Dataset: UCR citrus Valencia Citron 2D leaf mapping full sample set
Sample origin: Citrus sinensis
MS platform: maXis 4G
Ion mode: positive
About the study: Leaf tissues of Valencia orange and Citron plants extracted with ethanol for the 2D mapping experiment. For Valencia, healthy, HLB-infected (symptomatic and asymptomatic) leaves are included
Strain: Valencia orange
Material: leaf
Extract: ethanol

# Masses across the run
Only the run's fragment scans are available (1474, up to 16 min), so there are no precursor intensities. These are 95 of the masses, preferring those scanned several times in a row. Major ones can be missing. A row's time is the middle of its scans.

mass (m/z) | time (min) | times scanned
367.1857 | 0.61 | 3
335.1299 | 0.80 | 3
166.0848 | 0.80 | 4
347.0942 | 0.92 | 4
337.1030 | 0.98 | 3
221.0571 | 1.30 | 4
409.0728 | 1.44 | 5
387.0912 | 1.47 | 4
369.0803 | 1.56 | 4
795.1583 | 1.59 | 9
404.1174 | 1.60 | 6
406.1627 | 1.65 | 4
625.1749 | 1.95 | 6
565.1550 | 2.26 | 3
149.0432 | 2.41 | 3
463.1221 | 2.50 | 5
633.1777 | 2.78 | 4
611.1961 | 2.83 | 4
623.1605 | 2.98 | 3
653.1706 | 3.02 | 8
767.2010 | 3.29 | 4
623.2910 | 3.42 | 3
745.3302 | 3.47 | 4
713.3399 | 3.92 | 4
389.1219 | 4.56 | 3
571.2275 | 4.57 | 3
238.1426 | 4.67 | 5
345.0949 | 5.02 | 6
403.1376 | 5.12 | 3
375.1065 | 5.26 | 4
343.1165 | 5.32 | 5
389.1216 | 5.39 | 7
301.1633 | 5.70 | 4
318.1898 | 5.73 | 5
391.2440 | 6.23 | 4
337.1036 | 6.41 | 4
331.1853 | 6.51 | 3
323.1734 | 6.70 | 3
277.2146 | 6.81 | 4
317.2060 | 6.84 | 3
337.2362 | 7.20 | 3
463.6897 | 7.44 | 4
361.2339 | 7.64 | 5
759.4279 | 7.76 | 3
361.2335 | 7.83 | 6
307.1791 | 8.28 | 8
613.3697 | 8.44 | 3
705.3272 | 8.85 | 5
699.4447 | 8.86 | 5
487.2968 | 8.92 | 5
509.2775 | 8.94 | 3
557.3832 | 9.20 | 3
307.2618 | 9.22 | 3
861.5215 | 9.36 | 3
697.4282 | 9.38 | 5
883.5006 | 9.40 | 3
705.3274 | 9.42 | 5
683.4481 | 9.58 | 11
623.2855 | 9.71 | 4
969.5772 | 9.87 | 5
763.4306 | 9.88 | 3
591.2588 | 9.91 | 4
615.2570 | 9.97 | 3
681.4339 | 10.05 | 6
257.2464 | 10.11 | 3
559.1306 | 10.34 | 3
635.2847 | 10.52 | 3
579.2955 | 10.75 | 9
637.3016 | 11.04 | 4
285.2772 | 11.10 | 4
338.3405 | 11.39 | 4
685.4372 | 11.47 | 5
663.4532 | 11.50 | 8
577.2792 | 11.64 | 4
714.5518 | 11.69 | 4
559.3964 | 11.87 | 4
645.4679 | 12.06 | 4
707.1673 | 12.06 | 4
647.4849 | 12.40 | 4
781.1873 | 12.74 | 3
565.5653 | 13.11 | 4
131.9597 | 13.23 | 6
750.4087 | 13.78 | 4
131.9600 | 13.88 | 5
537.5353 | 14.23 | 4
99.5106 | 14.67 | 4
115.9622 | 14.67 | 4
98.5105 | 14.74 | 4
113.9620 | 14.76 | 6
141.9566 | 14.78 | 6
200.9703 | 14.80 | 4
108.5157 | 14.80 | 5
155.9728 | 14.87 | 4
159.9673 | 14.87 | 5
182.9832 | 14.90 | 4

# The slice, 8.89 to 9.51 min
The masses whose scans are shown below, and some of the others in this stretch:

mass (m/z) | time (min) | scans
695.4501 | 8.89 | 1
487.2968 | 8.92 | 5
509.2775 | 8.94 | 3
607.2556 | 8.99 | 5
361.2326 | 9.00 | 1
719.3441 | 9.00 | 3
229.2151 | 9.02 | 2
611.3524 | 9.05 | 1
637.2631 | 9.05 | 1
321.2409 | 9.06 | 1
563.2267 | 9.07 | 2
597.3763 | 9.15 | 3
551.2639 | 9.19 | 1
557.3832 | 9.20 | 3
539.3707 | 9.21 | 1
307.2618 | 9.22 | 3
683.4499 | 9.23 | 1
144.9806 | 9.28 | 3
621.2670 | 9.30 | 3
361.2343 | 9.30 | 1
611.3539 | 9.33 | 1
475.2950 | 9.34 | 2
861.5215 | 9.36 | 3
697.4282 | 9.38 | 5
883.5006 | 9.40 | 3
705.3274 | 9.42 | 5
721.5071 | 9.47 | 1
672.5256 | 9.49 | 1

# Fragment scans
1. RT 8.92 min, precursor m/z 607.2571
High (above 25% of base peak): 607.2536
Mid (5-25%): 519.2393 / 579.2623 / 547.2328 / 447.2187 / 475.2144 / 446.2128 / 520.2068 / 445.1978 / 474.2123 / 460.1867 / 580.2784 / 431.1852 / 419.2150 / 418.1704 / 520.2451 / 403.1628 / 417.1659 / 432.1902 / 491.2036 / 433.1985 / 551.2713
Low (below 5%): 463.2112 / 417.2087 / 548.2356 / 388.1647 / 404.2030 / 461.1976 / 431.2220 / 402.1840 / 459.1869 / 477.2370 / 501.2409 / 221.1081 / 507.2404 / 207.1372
Tentative composition C35H35N4O6+. A better scan would help confirm this.
Assigned peaks:
- m/z 207.1372 C13H19O2+
- m/z 221.1081 C15H13N2+
- m/z 388.1647 C23H22N3O3+
- m/z 402.1840 C29H24NO+
- m/z 431.2220 C29H27N4+ (C6H8O6 lost)
- m/z 432.1902 C25H26N3O4+ (C10H9NO2 lost)
- m/z 446.2128 C31H28NO2+ (C4H7N3O4 lost)
- m/z 461.1976 C29H25N4O2+ (C6H10O4 lost)
- m/z 475.2144 C30H27N4O2+ (C5H8O4 lost)
- m/z 507.2404 C31H31N4O3+ (C4H4O3 lost)
- m/z 519.2393 C32H31N4O3+ (C3H4O3 lost)
- m/z 520.2068 C33H30NO5+ (C2H5N3O lost)
- m/z 547.2328 C33H31N4O4+ (C2H4O2 lost)
- m/z 579.2623 C34H35N4O5+ (CO lost)
- m/z 607.2536 C35H35N4O6+ precursor

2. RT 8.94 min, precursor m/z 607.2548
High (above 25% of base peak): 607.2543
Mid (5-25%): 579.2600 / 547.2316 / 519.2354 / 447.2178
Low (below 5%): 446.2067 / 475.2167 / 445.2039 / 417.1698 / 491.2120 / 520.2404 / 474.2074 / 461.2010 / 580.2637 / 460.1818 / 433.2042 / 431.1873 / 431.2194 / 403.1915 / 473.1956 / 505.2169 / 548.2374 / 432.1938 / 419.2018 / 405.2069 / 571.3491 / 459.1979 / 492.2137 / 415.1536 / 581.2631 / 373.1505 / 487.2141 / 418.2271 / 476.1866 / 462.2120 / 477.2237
Tentative composition C35H35N4O6+. A better scan would help confirm this.
Assigned peaks:
- m/z 418.2271 C29H28N3+ (C6H7NO6 lost)
- m/z 419.2018 C30H27O2+ (C5H8N4O4 lost)
- m/z 445.2039 C29H25N4O+ (C6H10O5 lost)
- m/z 461.2010 C34H25N2+
- m/z 474.2074 C32H28NO3+ (C3H7N3O3 lost)
- m/z 491.2120 C28H31N2O6+ (C7H4N2 lost)
- m/z 519.2354 C32H31N4O3+ (C3H4O3 lost)
- m/z 547.2316 C33H31N4O4+ (C2H4O2 lost)
- m/z 579.2600 C34H35N4O5+ (CO lost)
- m/z 607.2543 C35H35N4O6+ precursor

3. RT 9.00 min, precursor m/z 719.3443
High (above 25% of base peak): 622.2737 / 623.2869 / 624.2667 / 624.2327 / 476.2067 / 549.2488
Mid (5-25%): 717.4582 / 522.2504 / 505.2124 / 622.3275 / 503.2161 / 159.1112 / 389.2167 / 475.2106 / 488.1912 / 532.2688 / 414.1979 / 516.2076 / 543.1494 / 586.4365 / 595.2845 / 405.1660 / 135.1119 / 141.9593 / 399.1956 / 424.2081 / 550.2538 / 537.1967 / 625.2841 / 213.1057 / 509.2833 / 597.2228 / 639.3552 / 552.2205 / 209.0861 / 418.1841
Not annotated.

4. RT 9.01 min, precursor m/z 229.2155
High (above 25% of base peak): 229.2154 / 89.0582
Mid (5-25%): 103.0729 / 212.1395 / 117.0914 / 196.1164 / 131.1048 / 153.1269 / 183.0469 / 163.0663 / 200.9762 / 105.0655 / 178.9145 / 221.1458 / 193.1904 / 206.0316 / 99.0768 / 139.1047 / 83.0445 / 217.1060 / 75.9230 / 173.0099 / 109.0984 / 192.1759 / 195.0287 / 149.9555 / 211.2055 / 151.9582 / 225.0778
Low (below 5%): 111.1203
Tentative composition C14H29O2+.

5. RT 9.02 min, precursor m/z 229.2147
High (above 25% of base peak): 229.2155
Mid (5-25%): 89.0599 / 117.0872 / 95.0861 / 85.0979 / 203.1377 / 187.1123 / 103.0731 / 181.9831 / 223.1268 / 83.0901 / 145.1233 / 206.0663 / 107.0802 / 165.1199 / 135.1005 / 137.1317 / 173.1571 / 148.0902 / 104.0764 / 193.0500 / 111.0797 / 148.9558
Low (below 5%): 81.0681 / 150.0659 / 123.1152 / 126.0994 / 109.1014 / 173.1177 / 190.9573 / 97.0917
The ion is C14H29O2+. A better scan would help confirm this.

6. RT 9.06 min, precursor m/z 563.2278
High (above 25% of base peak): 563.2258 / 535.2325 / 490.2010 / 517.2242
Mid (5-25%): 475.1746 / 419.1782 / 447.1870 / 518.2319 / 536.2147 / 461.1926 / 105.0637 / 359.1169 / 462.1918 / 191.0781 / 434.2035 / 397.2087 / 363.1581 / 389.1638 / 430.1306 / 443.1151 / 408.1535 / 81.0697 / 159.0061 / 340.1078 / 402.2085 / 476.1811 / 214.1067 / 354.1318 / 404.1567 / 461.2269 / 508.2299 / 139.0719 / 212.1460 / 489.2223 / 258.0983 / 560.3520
Losses from the precursor: HCN to 536.2147, CO to 535.2325, CH2O2 to 517.2242.

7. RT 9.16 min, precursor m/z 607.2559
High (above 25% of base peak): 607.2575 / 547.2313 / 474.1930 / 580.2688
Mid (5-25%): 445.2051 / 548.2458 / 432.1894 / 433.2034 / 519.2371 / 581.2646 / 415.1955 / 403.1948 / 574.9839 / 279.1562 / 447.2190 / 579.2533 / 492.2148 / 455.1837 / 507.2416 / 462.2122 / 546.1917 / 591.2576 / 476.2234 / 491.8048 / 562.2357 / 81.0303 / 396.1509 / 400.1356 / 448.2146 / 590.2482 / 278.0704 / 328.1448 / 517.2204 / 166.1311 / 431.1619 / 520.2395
Tentative composition C35H35N4O6+. A better scan would help confirm this.
Assigned peaks:
- m/z 328.1448 C21H18N3O+
- m/z 403.1948 C20H27N4O5+
- m/z 415.1955 C21H27N4O5+ (C14H8O lost)
- m/z 432.1894 C25H26N3O4+ (C10H9NO2 lost)
- m/z 476.2234 C32H30NO3+ (C3H5N3O3 lost)
- m/z 507.2416 C31H31N4O3+ (C4H4O3 lost)
- m/z 517.2204 C32H29N4O3+ (C3H6O3 lost)
- m/z 519.2371 C32H31N4O3+ (C3H4O3 lost)
- m/z 546.1917 C34H28NO6+ (CH7N3 lost)
- m/z 547.2313 C33H31N4O4+ (C2H4O2 lost)
- m/z 562.2357 C34H32N3O5+ (CH3NO lost)

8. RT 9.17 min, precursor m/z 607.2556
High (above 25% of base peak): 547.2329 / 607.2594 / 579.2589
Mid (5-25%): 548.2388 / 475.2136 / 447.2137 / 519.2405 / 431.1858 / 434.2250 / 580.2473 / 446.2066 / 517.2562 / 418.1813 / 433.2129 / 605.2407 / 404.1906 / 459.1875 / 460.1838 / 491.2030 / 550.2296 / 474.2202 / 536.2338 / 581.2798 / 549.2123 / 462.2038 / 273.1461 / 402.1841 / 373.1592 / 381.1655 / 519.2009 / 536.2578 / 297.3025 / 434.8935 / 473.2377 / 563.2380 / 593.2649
Losses from the precursor: CO to 579.2589, C2H4O2 to 547.2329, C5H8O4 to 475.2136.

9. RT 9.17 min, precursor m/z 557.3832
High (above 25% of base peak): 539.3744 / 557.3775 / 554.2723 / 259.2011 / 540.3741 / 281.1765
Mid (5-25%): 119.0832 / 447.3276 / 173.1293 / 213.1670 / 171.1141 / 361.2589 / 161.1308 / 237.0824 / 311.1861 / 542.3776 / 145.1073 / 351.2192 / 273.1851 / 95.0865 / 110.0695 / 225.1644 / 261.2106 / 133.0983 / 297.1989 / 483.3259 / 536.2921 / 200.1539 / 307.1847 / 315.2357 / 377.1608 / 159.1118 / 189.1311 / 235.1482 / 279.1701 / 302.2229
Tentative composition C34H53O6+.

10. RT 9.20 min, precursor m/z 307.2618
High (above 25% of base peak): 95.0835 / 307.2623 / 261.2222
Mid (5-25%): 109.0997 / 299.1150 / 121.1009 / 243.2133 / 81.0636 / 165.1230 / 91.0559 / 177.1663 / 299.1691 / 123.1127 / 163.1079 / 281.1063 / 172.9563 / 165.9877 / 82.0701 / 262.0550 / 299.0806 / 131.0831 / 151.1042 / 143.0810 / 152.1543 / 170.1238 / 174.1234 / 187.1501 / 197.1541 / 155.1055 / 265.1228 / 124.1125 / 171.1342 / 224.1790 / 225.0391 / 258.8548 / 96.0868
The ion is C20H35O2+. Some main peaks are unassigned, so the spectrum may be mixed.

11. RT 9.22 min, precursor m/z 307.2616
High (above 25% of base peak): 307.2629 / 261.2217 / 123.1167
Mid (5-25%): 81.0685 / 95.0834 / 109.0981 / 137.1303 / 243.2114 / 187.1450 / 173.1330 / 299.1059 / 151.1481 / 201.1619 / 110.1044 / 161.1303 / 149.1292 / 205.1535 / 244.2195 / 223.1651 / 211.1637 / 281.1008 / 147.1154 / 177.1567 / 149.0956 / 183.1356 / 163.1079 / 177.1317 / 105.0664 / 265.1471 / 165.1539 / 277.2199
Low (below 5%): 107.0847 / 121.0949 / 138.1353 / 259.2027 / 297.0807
A weak lead: FA 18:3 ethyl ester, C20H34O2, [M+H]+.

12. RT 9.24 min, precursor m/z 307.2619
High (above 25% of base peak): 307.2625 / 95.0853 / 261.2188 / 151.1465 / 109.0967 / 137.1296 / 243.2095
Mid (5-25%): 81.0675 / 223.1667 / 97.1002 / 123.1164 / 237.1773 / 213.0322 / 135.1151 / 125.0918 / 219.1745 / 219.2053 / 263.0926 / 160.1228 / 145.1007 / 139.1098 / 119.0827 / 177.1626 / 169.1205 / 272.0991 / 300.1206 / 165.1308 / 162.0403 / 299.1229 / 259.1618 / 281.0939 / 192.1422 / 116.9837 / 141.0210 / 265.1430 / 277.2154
A weak lead: FA 18:3 ethyl ester, C20H34O2, [M+H]+.

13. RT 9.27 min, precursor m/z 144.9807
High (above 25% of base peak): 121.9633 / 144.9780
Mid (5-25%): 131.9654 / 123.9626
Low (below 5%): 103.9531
Reads as inorganic or metal-containing ion.

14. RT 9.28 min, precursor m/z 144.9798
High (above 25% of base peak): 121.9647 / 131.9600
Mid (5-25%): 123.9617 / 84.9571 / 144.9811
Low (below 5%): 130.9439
Reads as inorganic or metal-containing ion. A better scan would help confirm this.

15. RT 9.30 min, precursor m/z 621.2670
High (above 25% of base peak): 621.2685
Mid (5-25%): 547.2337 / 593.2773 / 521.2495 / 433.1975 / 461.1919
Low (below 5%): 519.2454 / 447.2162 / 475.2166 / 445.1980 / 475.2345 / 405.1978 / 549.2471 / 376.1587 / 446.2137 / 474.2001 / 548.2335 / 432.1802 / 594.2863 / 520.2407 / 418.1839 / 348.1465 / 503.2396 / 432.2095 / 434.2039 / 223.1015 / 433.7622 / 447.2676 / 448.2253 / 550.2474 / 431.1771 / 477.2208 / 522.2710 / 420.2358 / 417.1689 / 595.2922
Losses from the precursor: C8H13NO5 to 418.1839.

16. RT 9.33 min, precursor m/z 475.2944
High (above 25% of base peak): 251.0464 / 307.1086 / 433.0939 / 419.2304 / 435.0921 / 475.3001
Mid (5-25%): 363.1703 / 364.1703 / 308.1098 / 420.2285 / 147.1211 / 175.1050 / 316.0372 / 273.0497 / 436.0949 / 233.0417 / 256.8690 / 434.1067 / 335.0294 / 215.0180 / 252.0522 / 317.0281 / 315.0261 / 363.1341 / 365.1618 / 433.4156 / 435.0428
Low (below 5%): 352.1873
[M+H]+ of C28H43O4P; best candidate, uncertain: bis(2,4-ditert-butylphenyl) hydrogen phosphate, CC(C)(C)c1ccc(OP(=O)(O)Oc2ccc(C(C)(C)C)cc2C(C)(C)C)c(C(C)(C)C)c1. A better scan would help confirm this.
Ranked candidates for C28H43O4P [M+H]+:
- bis(2,4-ditert-butylphenyl) hydrogen phosphate, CC(C)(C)c1ccc(OP(=O)(O)Oc2ccc(C(C)(C)C)cc2C(C)(C)C)c(C(C)(C)C)c1, p=0.53
- bis(3,5-ditert-butylphenyl) hydrogen phosphate, CC(C)(C)c1cc(OP(=O)(O)Oc2cc(C(C)(C)C)cc(C(C)(C)C)c2)cc(C(C)(C)C)c1, p=0.03
- not listed, p=0.44
Assigned peaks:
- m/z 307.1086 C16H20O4P+ (C12H24 lost)
- m/z 363.1703 C20H28O4P+ (C8H16 lost)
- m/z 419.2304 C24H36O4P+ (C4H8 lost)
- m/z 475.3001 C28H44O4P+ precursor

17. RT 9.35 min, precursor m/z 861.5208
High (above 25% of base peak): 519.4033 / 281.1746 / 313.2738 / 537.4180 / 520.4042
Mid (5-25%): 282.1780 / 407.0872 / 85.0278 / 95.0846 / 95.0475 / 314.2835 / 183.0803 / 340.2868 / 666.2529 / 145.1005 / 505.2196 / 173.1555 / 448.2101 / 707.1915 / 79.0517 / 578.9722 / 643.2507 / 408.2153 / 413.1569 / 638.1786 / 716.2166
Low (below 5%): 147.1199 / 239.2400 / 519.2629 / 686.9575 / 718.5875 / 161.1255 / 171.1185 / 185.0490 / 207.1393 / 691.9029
Losses from the precursor: C12H20O10 to 537.4180.

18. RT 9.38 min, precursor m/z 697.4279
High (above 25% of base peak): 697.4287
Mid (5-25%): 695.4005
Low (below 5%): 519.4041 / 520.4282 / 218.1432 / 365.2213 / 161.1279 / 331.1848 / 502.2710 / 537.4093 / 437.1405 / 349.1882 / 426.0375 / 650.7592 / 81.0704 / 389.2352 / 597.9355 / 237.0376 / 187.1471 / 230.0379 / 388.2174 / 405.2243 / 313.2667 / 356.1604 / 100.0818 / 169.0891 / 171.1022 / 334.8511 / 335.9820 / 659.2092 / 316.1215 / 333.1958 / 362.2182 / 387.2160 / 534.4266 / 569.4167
Tentative composition C39H62NaO9+.

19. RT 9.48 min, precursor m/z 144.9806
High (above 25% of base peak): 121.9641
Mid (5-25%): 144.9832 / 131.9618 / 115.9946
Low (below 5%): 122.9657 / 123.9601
Tentative composition C2H7ClO3P+. A better scan would help confirm this. Some main peaks are unassigned, so the spectrum may be mixed.

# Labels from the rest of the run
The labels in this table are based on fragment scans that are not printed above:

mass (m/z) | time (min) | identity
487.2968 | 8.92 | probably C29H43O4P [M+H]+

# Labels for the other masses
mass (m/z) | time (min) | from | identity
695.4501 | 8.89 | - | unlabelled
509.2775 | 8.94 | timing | probably [M+Na]+ of the molecule that gives 487.2968 (C29H43O4P)
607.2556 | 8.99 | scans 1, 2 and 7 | tentatively C35H35N4O6+
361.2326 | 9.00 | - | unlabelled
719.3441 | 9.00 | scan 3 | unlabelled
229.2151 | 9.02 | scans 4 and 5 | tentatively C14H29O2+
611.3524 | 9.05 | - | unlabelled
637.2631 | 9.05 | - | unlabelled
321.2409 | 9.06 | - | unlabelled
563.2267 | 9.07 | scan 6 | unlabelled
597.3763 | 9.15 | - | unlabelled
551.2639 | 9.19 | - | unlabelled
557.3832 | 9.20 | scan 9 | tentatively C34H53O6+
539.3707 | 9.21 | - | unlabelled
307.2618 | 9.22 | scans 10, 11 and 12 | tentatively FA 18:3 ethyl ester, C20H34O2 [M+H]+
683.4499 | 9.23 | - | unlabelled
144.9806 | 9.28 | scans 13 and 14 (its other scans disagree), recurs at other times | probably an inorganic or metal-containing ion (perhaps background, or a peak's tail)
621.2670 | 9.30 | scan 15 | unlabelled
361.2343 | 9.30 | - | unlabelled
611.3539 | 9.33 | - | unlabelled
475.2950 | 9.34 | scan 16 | tentatively bis(2,4-ditert-butylphenyl) hydrogen phosphate, C28H43O4P [M+H]+, usually a lab contaminant
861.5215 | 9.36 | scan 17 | unlabelled
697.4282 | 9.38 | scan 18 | tentatively C39H62NaO9+
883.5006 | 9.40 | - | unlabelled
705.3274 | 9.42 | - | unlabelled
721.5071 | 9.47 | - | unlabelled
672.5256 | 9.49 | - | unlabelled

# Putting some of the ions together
- At 8.92 min, 2 masses probably come from one molecule, C29H43O4P: 487.2968 [M+H]+ and 509.2775 [M+Na]+.